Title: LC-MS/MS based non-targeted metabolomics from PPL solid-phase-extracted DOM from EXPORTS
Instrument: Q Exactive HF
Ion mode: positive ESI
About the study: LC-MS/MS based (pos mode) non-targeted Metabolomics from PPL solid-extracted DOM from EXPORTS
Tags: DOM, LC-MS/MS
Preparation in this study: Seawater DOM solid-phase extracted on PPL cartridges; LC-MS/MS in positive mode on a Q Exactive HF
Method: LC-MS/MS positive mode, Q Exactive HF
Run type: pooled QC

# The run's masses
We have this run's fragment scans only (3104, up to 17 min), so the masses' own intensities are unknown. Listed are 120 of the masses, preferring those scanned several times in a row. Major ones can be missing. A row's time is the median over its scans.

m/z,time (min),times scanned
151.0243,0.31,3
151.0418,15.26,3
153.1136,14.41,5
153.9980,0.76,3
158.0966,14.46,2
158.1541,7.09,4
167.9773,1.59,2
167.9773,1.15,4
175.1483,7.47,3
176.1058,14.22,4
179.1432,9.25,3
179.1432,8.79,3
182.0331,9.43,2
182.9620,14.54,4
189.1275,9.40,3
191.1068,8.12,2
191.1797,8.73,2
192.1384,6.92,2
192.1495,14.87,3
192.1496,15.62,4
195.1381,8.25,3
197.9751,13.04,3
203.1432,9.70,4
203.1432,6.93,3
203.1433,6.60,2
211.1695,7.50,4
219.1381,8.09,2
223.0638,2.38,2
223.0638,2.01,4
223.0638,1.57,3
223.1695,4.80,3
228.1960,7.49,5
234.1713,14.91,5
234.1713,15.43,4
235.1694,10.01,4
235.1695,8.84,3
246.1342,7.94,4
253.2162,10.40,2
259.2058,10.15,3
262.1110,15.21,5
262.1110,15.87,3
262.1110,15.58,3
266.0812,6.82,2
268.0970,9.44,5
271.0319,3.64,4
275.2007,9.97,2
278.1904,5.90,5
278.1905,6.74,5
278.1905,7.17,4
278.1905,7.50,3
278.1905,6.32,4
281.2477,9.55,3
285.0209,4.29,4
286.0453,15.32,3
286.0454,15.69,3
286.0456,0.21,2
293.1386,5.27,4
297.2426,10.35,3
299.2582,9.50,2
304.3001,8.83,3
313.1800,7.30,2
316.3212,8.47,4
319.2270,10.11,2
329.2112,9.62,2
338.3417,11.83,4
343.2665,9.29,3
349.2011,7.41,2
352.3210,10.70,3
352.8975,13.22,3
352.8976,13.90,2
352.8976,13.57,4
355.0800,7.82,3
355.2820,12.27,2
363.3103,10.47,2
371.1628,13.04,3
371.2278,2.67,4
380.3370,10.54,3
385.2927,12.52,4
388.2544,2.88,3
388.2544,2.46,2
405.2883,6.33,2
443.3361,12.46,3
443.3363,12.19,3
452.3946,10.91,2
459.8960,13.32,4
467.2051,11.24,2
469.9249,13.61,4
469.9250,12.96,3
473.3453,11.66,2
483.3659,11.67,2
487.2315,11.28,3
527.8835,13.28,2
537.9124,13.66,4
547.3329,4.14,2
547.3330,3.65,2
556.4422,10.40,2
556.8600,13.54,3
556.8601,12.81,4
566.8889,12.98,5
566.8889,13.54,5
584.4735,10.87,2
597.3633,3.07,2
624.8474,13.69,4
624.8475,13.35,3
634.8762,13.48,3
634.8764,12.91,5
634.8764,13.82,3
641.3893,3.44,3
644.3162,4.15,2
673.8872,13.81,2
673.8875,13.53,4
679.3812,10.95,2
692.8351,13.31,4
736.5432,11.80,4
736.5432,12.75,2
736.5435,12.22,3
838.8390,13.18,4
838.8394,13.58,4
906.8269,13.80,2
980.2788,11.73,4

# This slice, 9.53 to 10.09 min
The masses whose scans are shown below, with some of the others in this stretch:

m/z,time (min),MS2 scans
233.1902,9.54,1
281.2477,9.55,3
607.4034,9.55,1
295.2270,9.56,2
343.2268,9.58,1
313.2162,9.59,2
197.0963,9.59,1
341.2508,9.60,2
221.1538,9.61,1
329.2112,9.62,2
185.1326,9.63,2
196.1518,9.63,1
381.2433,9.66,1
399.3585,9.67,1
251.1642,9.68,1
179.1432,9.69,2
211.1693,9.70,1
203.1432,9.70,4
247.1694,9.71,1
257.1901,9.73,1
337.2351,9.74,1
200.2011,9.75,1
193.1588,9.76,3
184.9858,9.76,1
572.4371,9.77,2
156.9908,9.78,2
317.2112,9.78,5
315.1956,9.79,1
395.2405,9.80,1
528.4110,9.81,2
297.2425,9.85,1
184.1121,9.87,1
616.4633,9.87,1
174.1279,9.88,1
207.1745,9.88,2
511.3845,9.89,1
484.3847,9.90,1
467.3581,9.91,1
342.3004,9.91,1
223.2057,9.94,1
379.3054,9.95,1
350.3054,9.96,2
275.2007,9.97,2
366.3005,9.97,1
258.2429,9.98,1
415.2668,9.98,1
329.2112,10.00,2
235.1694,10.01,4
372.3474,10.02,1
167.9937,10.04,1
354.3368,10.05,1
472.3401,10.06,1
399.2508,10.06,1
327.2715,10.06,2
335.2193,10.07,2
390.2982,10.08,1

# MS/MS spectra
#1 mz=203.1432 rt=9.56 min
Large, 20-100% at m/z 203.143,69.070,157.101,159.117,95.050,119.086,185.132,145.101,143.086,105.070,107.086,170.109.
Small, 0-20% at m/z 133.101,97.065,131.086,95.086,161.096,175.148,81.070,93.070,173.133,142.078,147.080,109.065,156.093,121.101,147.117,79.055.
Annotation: The ion is C14H19O+. (p = 1.00).
Fragment ions: 69.070 = C5H9+; 79.055 = C6H7+; 81.070 = C6H9+; 93.070 = C7H9+; 95.050 = C6H7O+; 95.086 = C7H11+; 97.065 = C6H9O+; 105.070 = C8H9+; 107.086 = C8H11+; 109.065 = C7H9O+; 119.086 = C9H11+; 121.101 = C9H13+; 131.086 = C10H11+; 133.101 = C10H13+; 142.078 = C11H10+•; 143.086 = C11H11+; 145.101 = C11H13+; 147.080 = C10H11O+; 147.117 = C11H15+; 156.093 = C12H12+•; 157.101 = C12H13+; 159.117 = C12H15+; 161.096 = C11H13O+; 170.109 = C13H14+•; 173.133 = C13H17+; 175.148 = C13H19+; 185.132 = C14H17+; 203.143 = C14H19O+ (precursor)

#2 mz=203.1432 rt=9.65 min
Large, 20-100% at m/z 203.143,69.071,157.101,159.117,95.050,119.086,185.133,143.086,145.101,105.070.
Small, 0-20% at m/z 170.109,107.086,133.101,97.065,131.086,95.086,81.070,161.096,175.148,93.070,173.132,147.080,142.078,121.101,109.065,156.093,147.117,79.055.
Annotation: The ion is C14H19O+. (p = 1.00).
Fragment ions: 69.071 = C5H9+; 79.055 = C6H7+; 81.070 = C6H9+; 93.070 = C7H9+; 95.050 = C6H7O+; 95.086 = C7H11+; 97.065 = C6H9O+; 105.070 = C8H9+; 107.086 = C8H11+; 109.065 = C7H9O+; 119.086 = C9H11+; 121.101 = C9H13+; 131.086 = C10H11+; 133.101 = C10H13+; 142.078 = C11H10+•; 143.086 = C11H11+; 145.101 = C11H13+; 147.080 = C10H11O+; 147.117 = C11H15+; 156.093 = C12H12+•; 157.101 = C12H13+; 159.117 = C12H15+; 161.096 = C11H13O+; 170.109 = C13H14+•; 173.132 = C13H17+; 175.148 = C13H19+; 185.133 = C14H17+; 203.143 = C14H19O+ (precursor)

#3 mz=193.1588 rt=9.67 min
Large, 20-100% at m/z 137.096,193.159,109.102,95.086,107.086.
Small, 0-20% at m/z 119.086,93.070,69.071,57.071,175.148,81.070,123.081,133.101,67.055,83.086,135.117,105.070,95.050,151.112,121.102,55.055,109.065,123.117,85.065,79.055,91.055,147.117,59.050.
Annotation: Likely formula C13H20O ([M+H]+, ion C13H21O+). (p = 0.80).
Ranked candidates for C13H20O [M+H]+: beta-ionone, CC(=O)C=CC1=C(C)CCCC1(C)C: 0.29; 2-methyl-3-(2,6,6-trimethylcyclohex-2-en-1-yl)prop-2-enal, CC(C=O)=CC1C(C)=CCCC1(C)C: 0.04; 3a,6-dimethyl-6a-propan-2-yl-3,4-dihydro-1H-pentalen-2-one, CC1=CCC2(C)CC(=O)CC12C(C)C: 0.04; CC(C)=C1CCC2(C)CC(=O)CC12C: 0.03; something else: 0.60
Fragment ions: 55.055 = C4H7+; 57.071 = C4H9+; 67.055 = C5H7+; 69.071 = C5H9+; 81.070 = C6H9+; 83.086 = C6H11+; 85.065 = C5H9O+; 93.070 = C7H9+; 95.050 = C6H7O+; 95.086 = C7H11+; 105.070 = C8H9+; 107.086 = C8H11+; 109.065 = C7H9O+; 109.102 = C8H13+; 119.086 = C9H11+; 121.102 = C9H13+; 123.081 = C8H11O+; 123.117 = C9H15+; 133.101 = C10H13+; 135.117 = C10H15+; 137.096 = C9H13O+; 151.112 = C10H15O+; 175.148 = C13H19+; 193.159 = C13H21O+ (precursor)

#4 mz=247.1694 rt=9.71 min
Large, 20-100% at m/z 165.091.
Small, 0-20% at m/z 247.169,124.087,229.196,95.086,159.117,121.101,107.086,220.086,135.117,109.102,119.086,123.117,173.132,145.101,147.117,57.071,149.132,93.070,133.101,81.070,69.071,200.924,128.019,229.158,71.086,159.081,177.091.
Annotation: The ion is C16H23O2+. (p = 0.99).
Fragment ions: 95.086 = C7H11+; 107.086 = C8H11+; 121.101 = C9H13+; 159.117 = C12H15+; 165.091 = C10H13O2+; 247.169 = C16H23O2+ (precursor)

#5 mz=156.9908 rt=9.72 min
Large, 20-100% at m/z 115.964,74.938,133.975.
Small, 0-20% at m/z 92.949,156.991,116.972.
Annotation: Reads as inorganic or metal-containing ion. (p = 0.80)

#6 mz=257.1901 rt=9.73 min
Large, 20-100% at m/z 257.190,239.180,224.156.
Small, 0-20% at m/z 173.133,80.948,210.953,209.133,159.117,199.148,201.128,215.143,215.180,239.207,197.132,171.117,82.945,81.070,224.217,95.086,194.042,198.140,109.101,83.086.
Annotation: The ion is C18H25O+. (p = 0.99).
Fragment ions: 159.117 = C12H15+; 173.133 = C13H17+; 199.148 = C15H19+; 201.128 = C14H17O+; 209.133 = C16H17+; 215.180 = C16H23+; 224.156 = C17H20+•; 239.180 = C18H23+; 257.190 = C18H25O+ (precursor)

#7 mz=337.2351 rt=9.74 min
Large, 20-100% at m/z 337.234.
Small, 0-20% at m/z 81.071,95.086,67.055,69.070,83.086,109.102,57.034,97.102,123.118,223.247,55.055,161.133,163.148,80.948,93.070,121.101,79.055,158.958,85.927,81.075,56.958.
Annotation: Best ion formula, uncertain: C18H34NaO4+. (p = 0.53).
Fragment ions: 55.055 = C4H7+; 57.034 = C3H5O+; 67.055 = C5H7+; 69.070 = C5H9+; 79.055 = C6H7+; 81.071 = C6H9+; 83.086 = C6H11+; 93.070 = C7H9+; 95.086 = C7H11+; 97.102 = C7H13+; 109.102 = C8H13+; 121.101 = C9H13+; 123.118 = C9H15+; 161.133 = C12H17+; 163.148 = C12H19+; 337.234 = C18H34NaO4+ (precursor)

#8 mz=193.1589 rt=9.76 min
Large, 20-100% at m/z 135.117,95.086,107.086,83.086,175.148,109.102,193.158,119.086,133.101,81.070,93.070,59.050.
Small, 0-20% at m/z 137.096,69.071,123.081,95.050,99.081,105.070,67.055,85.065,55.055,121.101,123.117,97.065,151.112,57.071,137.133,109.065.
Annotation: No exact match. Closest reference: 1-methyl-4-(6-methylhept-5-en-2-yl)-2,3-dioxabicyclo[2.2.2]oct-5-ene, CC(C)=CCCC(C)C12C=CC(C)(CC1)OO2 ([M+H-H2O]+ 219.1743), shifted by -26.0157 (-C2H2). That gives C13H21O+. Treat the relationship as a lead only.
Fragment ions: 55.055 = C4H7+; 57.071 = C4H9+; 67.055 = C5H7+; 69.071 = C5H9+; 81.070 = C6H9+; 83.086 = C6H11+; 85.065 = C5H9O+; 93.070 = C7H9+; 95.050 = C6H7O+; 95.086 = C7H11+; 97.065 = C6H9O+; 99.081 = C6H11O+; 105.070 = C8H9+; 107.086 = C8H11+; 109.065 = C7H9O+; 109.102 = C8H13+; 119.086 = C9H11+; 121.101 = C9H13+; 123.081 = C8H11O+; 123.117 = C9H15+; 133.101 = C10H13+; 135.117 = C10H15+; 137.096 = C9H13O+; 137.133 = C10H17+; 151.112 = C10H15O+; 175.148 = C13H19+; 193.158 = C13H21O+ (precursor)

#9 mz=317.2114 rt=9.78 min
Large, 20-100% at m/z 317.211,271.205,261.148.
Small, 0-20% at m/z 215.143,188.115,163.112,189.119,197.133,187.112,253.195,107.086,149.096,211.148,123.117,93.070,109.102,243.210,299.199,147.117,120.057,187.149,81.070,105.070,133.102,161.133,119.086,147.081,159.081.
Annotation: Likely formula C20H28O3 ([M+H]+, ion C20H29O3+). (p = 0.88). Likely class: Prenol lipids.
Fragment ions: 81.070 = C6H9+; 93.070 = C7H9+; 105.070 = C8H9+; 107.086 = C8H11+; 109.102 = C8H13+; 119.086 = C9H11+; 120.057 = C8H8O+•; 123.117 = C9H15+; 133.102 = C10H13+; 147.081 = C10H11O+; 147.117 = C11H15+; 149.096 = C10H13O+; 159.081 = C11H11O+; 161.133 = C12H17+; 163.112 = C11H15O+; 187.112 = C13H15O+; 187.149 = C14H19+; 197.133 = C15H17+; 211.148 = C16H19+; 215.143 = C15H19O+; 253.195 = C19H25+; 261.148 = C16H21O3+; 317.211 = C20H29O3+ (precursor)

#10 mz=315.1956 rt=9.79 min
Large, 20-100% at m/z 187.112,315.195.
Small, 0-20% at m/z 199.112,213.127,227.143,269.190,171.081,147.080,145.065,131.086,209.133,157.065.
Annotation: Level 2: 1,4a-dimethyl-9-oxo-7-propan-2-yl-3,4,10,10a-tetrahydro-2H-phenanthrene-1-carboxylic acid | C20H26O3 | [M+H]+ | CC(C)c1ccc2c(c1)C(=O)CC1C(C)(C(=O)O)CCCC21C.
Fragment ions: 131.086 = C10H11+; 145.065 = C10H9O+; 147.080 = C10H11O+; 171.081 = C12H11O+; 187.112 = C13H15O+; 199.112 = C14H15O+; 209.133 = C16H17+; 213.127 = C15H17O+; 227.143 = C16H19O+; 315.195 = C20H27O3+ (precursor)

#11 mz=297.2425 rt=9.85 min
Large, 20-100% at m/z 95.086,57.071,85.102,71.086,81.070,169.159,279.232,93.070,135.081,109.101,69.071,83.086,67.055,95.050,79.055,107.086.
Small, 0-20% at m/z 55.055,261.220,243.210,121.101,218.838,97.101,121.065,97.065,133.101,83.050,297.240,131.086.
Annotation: The ion is C18H33O3+. (p = 0.98).
Fragment ions: 55.055 = C4H7+; 57.071 = C4H9+; 67.055 = C5H7+; 69.071 = C5H9+; 71.086 = C5H11+; 79.055 = C6H7+; 81.070 = C6H9+; 83.050 = C5H7O+; 83.086 = C6H11+; 85.102 = C6H13+; 93.070 = C7H9+; 95.050 = C6H7O+; 95.086 = C7H11+; 97.065 = C6H9O+; 97.101 = C7H13+; 107.086 = C8H11+; 109.101 = C8H13+; 121.065 = C8H9O+; 121.101 = C9H13+; 131.086 = C10H11+; 133.101 = C10H13+; 135.081 = C9H11O+; 169.159 = C11H21O+; 279.232 = C18H31O2+; 297.240 = C18H33O3+ (precursor)

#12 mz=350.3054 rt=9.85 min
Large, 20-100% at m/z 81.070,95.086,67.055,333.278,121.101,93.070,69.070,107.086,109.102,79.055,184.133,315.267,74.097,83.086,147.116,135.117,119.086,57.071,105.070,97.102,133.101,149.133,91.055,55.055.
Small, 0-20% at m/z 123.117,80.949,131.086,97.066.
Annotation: The ion is C22H40NO2+. (p = 1.00).
Fragment ions: 55.055 = C4H7+; 57.071 = C4H9+; 67.055 = C5H7+; 69.070 = C5H9+; 79.055 = C6H7+; 81.070 = C6H9+; 83.086 = C6H11+; 91.055 = C7H7+; 93.070 = C7H9+; 95.086 = C7H11+; 97.066 = C6H9O+; 97.102 = C7H13+; 105.070 = C8H9+; 107.086 = C8H11+; 109.102 = C8H13+; 119.086 = C9H11+; 121.101 = C9H13+; 123.117 = C9H15+; 131.086 = C10H11+; 133.101 = C10H13+; 135.117 = C10H15+; 147.116 = C11H15+; 149.133 = C11H17+; 184.133 = C10H18NO2+

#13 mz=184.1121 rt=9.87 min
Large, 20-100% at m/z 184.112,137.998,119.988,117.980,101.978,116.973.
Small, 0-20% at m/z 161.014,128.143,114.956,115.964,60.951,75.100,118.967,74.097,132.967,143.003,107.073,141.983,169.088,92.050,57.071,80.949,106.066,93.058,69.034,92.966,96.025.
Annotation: Best ion formula, uncertain: C13H14N+. This spectrum alone may not be enough to confirm it. Some main peaks are unassigned, so the spectrum may be mixed.

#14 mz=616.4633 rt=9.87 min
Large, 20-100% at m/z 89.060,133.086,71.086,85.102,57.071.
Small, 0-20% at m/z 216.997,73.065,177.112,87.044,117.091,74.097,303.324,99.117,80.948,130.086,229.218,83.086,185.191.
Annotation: The ion is C30H66NO11+. (p = 0.99). Likely class: Organooxygen compounds.
Fragment ions: 57.071 = C4H9+; 71.086 = C5H11+; 73.065 = C4H9O+; 85.102 = C6H13+; 87.044 = C4H7O2+; 89.060 = C4H9O2+; 117.091 = C6H13O2+; 133.086 = C6H13O3+; 177.112 = C8H17O4+

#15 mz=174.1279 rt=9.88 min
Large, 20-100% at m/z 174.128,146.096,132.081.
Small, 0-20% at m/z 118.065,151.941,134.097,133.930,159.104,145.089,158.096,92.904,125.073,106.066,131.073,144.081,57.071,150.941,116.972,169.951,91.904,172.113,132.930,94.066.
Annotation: The ion is C12H16N+. (p = 1.00).
Fragment ions: 106.066 = C7H8N+; 118.065 = C8H8N+; 132.081 = C9H10N+; 134.097 = C9H12N+; 144.081 = C10H10N+; 146.096 = C10H12N+; 158.096 = C11H12N+; 159.104 = C11H13N+•; 174.128 = C12H16N+ (precursor)

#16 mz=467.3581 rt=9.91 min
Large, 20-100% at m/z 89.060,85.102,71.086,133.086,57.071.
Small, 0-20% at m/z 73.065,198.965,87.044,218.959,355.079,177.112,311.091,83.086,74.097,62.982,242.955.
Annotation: Tentatively CCCCCCCCCCOCCOCCOCCOCCOCCOCCOCCO or a related isomer (C24H50O8, [M+H]+). (p = 0.55). Likely class: Organooxygen compounds.
Fragment ions: 57.071 = C4H9+; 71.086 = C5H11+; 73.065 = C4H9O+; 85.102 = C6H13+; 87.044 = C4H7O2+; 89.060 = C4H9O2+; 133.086 = C6H13O3+

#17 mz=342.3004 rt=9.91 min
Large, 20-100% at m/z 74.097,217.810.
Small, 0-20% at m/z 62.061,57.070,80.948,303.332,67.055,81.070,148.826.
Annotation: The ion is C20H40NO3+. (p = 0.99).
Fragment ions: 57.070 = C4H9+; 62.061 = C2H8NO+; 67.055 = C5H7+; 74.097 = C4H12N+; 81.070 = C6H9+

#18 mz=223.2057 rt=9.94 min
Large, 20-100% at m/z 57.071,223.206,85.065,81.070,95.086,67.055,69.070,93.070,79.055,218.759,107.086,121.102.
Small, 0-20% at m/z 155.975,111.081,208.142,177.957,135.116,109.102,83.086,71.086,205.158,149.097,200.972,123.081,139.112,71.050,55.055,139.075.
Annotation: Likely formula C15H26O ([M+H]+, ion C15H27O+). (p = 0.85).
Ranked candidates for C15H26O [M+H]+: nerolidol, C=CC(C)(O)CCC=C(C)CCC=C(C)C: 0.17; pentadec-1-yn-6-one, C#CCCCC(=O)CCCCCCCCC: 0.05; Bisabolol, CC(C)=CCCC(C)(O)C1CC=C(C)CC1: 0.04; something else: 0.74
Fragment ions: 55.055 = C4H7+; 57.071 = C4H9+; 67.055 = C5H7+; 69.070 = C5H9+; 71.050 = C4H7O+; 71.086 = C5H11+; 79.055 = C6H7+; 81.070 = C6H9+; 83.086 = C6H11+; 85.065 = C5H9O+; 93.070 = C7H9+; 95.086 = C7H11+; 107.086 = C8H11+; 109.102 = C8H13+; 111.081 = C7H11O+; 121.102 = C9H13+; 123.081 = C8H11O+; 135.116 = C10H15+; 139.112 = C9H15O+; 223.206 = C15H27O+ (precursor)

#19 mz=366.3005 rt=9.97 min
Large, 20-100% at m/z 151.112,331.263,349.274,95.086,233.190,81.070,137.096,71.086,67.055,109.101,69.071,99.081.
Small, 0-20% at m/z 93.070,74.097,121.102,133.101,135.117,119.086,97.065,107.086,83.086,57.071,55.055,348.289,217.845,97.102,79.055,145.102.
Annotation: The ion is C22H40NO3+. (p = 0.99).
Fragment ions: 55.055 = C4H7+; 57.071 = C4H9+; 67.055 = C5H7+; 69.071 = C5H9+; 71.086 = C5H11+; 74.097 = C4H12N+; 79.055 = C6H7+; 81.070 = C6H9+; 83.086 = C6H11+; 93.070 = C7H9+; 95.086 = C7H11+; 97.065 = C6H9O+; 97.102 = C7H13+; 99.081 = C6H11O+; 107.086 = C8H11+; 109.101 = C8H13+; 119.086 = C9H11+; 121.102 = C9H13+; 133.101 = C10H13+; 135.117 = C10H15+; 137.096 = C9H13O+; 145.102 = C11H13+; 151.112 = C10H15O+

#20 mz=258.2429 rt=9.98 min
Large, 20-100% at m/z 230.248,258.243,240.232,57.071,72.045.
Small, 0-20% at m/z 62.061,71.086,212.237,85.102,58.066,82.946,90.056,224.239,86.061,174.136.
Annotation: Likely formula C15H31NO2 ([M+H]+, ion C15H32NO2+). (p = 0.93). Likely class: Carboxylic acids and derivatives.
Ranked candidates for C15H31NO2 [M+H]+: CCCCCCCCCCCCN(C=O)CCO (in silico): 0.20; something else: 0.80
Fragment ions: 57.071 = C4H9+; 62.061 = C2H8NO+; 71.086 = C5H11+; 72.045 = C3H6NO+; 85.102 = C6H13+; 212.237 = C14H30N+; 230.248 = C14H32NO+; 240.232 = C15H30NO+; 258.243 = C15H32NO2+ (precursor)

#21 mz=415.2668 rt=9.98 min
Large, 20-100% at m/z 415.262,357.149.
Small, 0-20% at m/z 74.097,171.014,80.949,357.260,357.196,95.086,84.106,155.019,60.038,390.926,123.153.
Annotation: Small ions: 95.086 C7H11+, 74.097 C4H12N+. Formula: undetermined. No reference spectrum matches.

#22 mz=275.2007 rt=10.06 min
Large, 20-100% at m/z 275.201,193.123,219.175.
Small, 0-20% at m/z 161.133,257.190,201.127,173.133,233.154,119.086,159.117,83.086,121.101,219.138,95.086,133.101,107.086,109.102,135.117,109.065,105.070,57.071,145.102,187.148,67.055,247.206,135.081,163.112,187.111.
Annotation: The ion is C18H27O2+. (p = 1.00).
Fragment ions: 57.071 = C4H9+; 67.055 = C5H7+; 83.086 = C6H11+; 95.086 = C7H11+; 105.070 = C8H9+; 107.086 = C8H11+; 109.065 = C7H9O+; 109.102 = C8H13+; 119.086 = C9H11+; 121.101 = C9H13+; 133.101 = C10H13+; 135.081 = C9H11O+; 135.117 = C10H15+; 145.102 = C11H13+; 159.117 = C12H15+; 161.133 = C12H17+; 163.112 = C11H15O+; 173.133 = C13H17+; 187.111 = C13H15O+; 187.148 = C14H19+; 193.123 = C12H17O2+; 201.127 = C14H17O+; 219.138 = C14H19O2+; 219.175 = C15H23O+; 233.154 = C15H21O2+; 247.206 = C17H27O+; 257.190 = C18H25O+; 275.201 = C18H27O2+ (precursor)

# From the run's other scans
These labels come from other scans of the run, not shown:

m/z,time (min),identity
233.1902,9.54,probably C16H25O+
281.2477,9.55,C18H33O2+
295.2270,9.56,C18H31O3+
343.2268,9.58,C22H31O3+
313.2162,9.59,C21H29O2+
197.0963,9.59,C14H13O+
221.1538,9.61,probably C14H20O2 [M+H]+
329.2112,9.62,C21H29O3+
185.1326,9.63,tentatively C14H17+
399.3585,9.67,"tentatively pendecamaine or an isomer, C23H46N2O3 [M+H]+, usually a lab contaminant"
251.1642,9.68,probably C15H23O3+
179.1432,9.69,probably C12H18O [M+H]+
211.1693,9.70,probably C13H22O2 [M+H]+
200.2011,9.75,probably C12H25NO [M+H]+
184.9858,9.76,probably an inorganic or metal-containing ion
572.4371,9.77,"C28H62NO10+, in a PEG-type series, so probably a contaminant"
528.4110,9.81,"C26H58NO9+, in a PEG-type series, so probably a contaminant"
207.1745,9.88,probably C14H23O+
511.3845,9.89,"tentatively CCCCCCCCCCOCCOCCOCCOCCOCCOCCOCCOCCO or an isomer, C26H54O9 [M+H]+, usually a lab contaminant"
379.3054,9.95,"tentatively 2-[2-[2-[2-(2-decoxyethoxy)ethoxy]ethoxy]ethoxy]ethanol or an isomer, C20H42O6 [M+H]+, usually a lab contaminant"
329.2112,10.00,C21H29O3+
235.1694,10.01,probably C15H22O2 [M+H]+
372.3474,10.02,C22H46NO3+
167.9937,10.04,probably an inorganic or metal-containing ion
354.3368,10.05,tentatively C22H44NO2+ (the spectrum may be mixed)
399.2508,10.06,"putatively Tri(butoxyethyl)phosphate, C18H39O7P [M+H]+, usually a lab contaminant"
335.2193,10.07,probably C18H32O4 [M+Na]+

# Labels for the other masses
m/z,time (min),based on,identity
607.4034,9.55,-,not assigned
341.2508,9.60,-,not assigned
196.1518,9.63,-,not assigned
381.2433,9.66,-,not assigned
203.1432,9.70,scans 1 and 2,C14H19O+
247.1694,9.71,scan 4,C16H23O2+
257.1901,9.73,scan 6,C18H25O+
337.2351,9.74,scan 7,tentatively C18H34NaO4+
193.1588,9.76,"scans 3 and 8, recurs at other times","probably C13H20O [M+H]+ (perhaps background, or a peak's tail)"
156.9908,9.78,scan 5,probably an inorganic or metal-containing ion
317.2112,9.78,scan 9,probably C20H28O3 [M+H]+
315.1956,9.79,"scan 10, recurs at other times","putatively 1,4a-dimethyl-9-oxo-7-propan-2-yl-3,4,10,10a-tetrahydro-2H-phenanthrene-1-carboxylic acid, C20H26O3 [M+H]+ (perhaps background, or a peak's tail)"
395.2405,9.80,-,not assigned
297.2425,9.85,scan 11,C18H33O3+
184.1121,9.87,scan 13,tentatively C13H14N+ (the spectrum may be mixed)
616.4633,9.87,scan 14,"C30H66NO11+, in a PEG-type series, so probably a contaminant"
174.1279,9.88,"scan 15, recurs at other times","C12H16N+ (perhaps background, or a peak's tail)"
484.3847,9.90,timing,"probably [M+NH4]+ of the molecule that gives 467.3581 (tentatively CCCCCCCCCCOCCOCCOCCOCCOCCOCCOCCO or an isomer), usually a lab contaminant"
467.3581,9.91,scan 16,"tentatively CCCCCCCCCCOCCOCCOCCOCCOCCOCCOCCO or an isomer, C24H50O8 [M+H]+, usually a lab contaminant"
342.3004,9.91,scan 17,C20H40NO3+
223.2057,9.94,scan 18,probably C15H26O [M+H]+
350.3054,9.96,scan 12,C22H40NO2+
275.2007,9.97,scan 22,C18H27O2+
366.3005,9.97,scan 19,C22H40NO3+
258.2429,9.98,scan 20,probably C15H31NO2 [M+H]+
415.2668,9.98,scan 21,not assigned
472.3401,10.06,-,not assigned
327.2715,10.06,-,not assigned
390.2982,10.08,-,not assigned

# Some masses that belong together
- At 9.91 min, 2 masses probably come from one molecule, tentatively CCCCCCCCCCOCCOCCOCCOCCOCCOCCOCCO or an isomer (C24H50O8), usually a lab contaminant: 467.3581 [M+H]+ and 484.3847 [M+NH4]+.